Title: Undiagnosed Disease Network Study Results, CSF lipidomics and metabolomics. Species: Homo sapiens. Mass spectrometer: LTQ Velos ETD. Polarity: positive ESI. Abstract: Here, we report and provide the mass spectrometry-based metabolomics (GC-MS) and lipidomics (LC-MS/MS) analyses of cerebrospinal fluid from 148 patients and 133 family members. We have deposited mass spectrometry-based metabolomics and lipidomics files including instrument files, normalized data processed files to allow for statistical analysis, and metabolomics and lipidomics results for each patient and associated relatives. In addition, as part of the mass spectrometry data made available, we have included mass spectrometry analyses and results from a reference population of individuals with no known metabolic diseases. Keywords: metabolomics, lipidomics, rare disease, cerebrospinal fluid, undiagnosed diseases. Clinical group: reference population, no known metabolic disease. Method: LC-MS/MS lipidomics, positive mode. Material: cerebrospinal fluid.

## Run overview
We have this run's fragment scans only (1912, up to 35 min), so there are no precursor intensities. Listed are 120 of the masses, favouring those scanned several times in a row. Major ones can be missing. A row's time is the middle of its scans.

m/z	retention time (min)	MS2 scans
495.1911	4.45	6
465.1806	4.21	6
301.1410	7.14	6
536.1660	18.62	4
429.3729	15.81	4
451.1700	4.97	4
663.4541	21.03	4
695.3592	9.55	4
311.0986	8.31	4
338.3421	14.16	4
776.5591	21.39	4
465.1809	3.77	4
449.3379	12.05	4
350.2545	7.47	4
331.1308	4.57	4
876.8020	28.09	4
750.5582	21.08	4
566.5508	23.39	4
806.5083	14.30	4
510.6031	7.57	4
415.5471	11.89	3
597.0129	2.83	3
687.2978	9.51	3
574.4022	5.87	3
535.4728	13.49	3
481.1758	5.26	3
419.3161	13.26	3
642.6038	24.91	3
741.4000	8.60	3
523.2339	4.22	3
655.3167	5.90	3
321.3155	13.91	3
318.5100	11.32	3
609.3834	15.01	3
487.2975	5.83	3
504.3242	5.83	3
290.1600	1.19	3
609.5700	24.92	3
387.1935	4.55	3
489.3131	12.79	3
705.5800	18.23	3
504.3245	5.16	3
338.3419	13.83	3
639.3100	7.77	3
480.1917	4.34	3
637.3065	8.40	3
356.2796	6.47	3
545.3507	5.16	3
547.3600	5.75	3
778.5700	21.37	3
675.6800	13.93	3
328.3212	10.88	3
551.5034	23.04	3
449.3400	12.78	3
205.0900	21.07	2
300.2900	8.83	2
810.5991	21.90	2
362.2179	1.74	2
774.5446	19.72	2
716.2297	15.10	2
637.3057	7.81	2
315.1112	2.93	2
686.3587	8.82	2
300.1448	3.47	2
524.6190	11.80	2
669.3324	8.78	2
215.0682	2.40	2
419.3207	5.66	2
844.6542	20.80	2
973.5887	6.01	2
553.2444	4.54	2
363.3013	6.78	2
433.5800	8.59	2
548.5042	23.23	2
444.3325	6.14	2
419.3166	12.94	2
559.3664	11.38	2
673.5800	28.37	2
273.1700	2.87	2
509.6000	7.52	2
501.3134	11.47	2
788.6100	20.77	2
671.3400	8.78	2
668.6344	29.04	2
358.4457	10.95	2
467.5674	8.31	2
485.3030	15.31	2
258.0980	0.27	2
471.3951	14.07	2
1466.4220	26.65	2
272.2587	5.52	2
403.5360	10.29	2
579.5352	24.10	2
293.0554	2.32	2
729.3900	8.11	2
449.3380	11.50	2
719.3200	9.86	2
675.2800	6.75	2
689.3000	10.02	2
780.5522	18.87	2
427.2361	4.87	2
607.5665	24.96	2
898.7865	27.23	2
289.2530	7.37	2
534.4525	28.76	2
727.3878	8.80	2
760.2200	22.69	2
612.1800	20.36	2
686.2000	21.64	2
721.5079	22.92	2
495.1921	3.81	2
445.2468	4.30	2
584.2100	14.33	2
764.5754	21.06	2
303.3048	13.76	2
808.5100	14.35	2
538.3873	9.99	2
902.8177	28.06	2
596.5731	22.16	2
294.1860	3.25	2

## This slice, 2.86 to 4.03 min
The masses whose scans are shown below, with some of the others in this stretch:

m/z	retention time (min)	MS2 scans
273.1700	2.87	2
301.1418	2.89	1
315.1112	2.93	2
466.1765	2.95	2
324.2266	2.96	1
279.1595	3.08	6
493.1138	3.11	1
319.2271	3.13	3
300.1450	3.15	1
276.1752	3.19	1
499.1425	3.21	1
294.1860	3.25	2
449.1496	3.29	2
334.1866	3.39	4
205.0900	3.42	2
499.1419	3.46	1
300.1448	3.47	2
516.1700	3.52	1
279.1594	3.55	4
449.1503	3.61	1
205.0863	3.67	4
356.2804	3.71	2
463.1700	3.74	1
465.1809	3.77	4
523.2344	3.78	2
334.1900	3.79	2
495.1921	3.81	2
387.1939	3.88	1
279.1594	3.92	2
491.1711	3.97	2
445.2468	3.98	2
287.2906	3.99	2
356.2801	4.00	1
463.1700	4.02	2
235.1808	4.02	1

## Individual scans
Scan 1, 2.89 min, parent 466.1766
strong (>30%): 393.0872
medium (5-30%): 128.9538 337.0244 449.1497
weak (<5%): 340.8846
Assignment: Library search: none. Formula candidates: C28H24N3O4+, score 0.71.

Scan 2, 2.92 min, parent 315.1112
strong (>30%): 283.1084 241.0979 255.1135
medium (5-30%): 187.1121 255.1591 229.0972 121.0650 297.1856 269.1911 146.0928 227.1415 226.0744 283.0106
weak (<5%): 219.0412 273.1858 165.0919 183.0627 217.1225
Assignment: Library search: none. Formula: undetermined. Fragments with one fitting formula: 146.0928 C5H12N3O2+, 121.0650 C8H9O+.

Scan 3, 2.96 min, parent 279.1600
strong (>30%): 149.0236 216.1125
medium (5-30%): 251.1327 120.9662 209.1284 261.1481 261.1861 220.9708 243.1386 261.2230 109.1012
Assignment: C16H23O4+; most likely C16H22O4 as [M+H]+. No structure assigned. This scan alone may not settle the call.
Candidates for C16H22O4 [M+H]+, with the chance of each: Dibutyl phthalate, CCCCOC(=O)c1ccccc1C(=O)OCCCC, p=14%; Octyl hydrogen phthalate, CCCCCCCCOC(=O)c1ccccc1C(=O)O, p=5%; Diisobutyl phthalate, CC(C)COC(=O)c1ccccc1C(=O)OCC(C)C, p=3%; other, p=78%

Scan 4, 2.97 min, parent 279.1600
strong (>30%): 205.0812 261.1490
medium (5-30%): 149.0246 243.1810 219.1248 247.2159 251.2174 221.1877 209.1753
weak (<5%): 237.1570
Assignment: The ion is C16H23O4+. This scan alone may not settle the call.

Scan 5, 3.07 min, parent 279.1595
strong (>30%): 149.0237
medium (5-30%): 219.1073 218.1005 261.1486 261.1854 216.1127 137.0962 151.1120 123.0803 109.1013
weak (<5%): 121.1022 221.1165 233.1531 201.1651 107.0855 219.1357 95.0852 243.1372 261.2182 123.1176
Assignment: C16H23O4+; most likely C16H22O4 as [M+H]+. No structure assigned. Likely class: Benzene and substituted derivatives.
Candidates for C16H22O4 [M+H]+, with the chance of each: Dibutyl phthalate, CCCCOC(=O)c1ccccc1C(=O)OCCCC, p=10%; Diisobutyl phthalate, CC(C)COC(=O)c1ccccc1C(=O)OCC(C)C, p=4%; other, p=86%

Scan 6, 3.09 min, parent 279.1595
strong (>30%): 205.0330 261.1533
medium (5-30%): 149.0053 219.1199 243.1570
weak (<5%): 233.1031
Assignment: The ion is C16H23O4+. This scan alone may not settle the call. Much of the strong signal is not assigned to this ion.

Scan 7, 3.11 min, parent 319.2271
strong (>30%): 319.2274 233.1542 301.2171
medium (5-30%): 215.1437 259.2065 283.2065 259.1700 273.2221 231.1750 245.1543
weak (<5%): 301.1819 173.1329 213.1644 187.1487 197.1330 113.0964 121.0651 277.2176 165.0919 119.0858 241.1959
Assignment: The ion is C20H31O3+.

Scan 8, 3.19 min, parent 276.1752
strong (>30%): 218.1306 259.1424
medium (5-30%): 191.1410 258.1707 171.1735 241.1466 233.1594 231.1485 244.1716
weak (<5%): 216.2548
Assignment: The ion is C20H22N+. Another ion of the same compound would help confirm this. Much of the strong signal is not assigned to this ion.

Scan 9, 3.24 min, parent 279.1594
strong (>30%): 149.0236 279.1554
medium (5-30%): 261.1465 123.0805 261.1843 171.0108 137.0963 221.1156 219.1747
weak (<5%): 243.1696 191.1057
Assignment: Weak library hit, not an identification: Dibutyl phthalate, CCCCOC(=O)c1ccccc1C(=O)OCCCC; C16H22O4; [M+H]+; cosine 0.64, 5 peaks. Formula candidates: C16H23O4+, score 0.88. Top candidate: [M+H]+ of C16H22O4. Fragments with one fitting formula: 137.0963 C9H13O+, 123.0805 C8H11O+.

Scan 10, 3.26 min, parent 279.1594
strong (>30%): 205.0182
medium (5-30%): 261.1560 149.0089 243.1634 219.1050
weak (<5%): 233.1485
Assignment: The ion is C16H23O4+. This scan alone may not settle the call. Much of the strong signal is not assigned to this ion.

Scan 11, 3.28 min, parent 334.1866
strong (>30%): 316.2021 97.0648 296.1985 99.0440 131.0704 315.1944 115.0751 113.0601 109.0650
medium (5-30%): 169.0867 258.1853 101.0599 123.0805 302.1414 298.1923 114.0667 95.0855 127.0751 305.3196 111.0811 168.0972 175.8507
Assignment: C15H28NO7+; most likely C15H24O7 as [M+NH4]+. No structure assigned. This scan alone may not settle the call.

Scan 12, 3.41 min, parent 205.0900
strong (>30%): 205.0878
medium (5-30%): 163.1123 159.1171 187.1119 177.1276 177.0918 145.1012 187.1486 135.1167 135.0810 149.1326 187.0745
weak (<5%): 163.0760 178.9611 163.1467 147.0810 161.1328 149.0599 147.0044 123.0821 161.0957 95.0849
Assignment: Tentative composition C9H17O3S+. This spectrum alone may not be enough to confirm it.

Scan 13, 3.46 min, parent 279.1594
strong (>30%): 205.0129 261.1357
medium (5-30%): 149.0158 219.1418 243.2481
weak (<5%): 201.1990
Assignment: The ion is C16H23O4+. This scan alone may not settle the call. Much of the strong signal is not assigned to this ion.

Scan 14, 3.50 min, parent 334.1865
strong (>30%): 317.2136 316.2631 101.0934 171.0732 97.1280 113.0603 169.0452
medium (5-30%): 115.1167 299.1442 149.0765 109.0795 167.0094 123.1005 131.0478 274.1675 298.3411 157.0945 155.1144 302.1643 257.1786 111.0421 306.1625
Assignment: The ion is C15H28NO7+. This scan alone may not settle the call. Much of the strong signal is not assigned to this ion.

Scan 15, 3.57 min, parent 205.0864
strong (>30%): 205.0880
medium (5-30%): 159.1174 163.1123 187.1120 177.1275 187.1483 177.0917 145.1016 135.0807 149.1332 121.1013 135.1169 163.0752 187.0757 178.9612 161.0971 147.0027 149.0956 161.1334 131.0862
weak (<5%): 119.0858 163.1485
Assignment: Tentative composition C12H13O3+. This scan alone may not settle the call.

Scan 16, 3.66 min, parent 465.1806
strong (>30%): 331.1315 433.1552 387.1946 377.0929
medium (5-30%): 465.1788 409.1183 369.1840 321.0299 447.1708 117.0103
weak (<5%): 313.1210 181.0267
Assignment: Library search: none. Formula candidates: C20H35O8P2+, score 0.60. Top candidate: [M+H]+ of C20H34O8P2. Precursor loses CH4O to 433.1552, C4H8 to 409.1183.

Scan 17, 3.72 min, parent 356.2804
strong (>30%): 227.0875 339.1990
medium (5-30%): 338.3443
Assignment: Tentative composition C20H38NO4+. This scan alone may not settle the call. Much of the strong signal is not assigned to this ion.

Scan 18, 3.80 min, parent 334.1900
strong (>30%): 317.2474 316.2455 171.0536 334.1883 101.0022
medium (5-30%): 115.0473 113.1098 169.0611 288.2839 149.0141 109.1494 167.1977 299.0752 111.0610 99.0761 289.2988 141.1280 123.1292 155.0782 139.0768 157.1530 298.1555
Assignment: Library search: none. Formula: undetermined. Fragments with one fitting formula: 141.1280 C9H17O+.

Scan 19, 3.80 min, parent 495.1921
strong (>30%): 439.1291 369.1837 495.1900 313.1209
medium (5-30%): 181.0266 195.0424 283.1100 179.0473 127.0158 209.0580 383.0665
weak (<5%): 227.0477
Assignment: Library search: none. Formula candidates: C21H37O9P2+, score 0.42. Precursor loses C4H8 to 439.1291.

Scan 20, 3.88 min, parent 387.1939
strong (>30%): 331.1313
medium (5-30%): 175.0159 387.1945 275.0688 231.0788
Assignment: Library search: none. Formula candidates: C19H32O6P+, score 0.21. Precursor loses C4H8 to 331.1313.

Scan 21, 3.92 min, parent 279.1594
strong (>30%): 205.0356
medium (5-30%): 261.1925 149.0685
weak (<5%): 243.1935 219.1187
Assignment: The ion is C16H23O4+. This scan alone may not settle the call. Much of the strong signal is not assigned to this ion.

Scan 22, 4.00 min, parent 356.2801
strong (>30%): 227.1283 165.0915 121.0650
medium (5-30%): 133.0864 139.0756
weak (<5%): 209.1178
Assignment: The ion is C20H38NO4+.

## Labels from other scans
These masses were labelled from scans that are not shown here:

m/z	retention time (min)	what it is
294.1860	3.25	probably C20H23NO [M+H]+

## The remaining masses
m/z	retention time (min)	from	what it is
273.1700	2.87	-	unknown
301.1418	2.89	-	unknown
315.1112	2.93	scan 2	unknown
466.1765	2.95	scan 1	unknown
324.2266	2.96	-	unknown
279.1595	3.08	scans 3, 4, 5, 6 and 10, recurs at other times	probably C16H22O4 [M+H]+ (perhaps background, or a peak's tail)
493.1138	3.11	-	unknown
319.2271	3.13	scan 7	C20H31O3+
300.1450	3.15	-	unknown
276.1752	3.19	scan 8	probably C20H22N+ (the spectrum may be mixed)
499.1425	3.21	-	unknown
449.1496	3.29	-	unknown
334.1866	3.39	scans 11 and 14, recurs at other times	probably C15H24O7 [M+NH4]+ (perhaps background, or a peak's tail)
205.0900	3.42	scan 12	tentatively C9H17O3S+
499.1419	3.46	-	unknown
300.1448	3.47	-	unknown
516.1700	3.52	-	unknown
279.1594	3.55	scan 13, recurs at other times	probably C16H23O4+ (the spectrum may be mixed) (perhaps background, or a peak's tail)
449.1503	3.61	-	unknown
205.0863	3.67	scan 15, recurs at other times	tentatively C12H13O3+ (perhaps background, or a peak's tail)
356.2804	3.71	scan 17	tentatively C20H38NO4+ (the spectrum may be mixed)
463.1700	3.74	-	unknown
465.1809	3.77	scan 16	unknown
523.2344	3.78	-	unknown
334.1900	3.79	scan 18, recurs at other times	unknown (perhaps background, or a peak's tail)
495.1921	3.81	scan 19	unknown
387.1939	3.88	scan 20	unknown
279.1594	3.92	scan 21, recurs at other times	probably C16H23O4+ (the spectrum may be mixed) (perhaps background, or a peak's tail)
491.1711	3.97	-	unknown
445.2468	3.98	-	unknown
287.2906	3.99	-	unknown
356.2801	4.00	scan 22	C20H38NO4+
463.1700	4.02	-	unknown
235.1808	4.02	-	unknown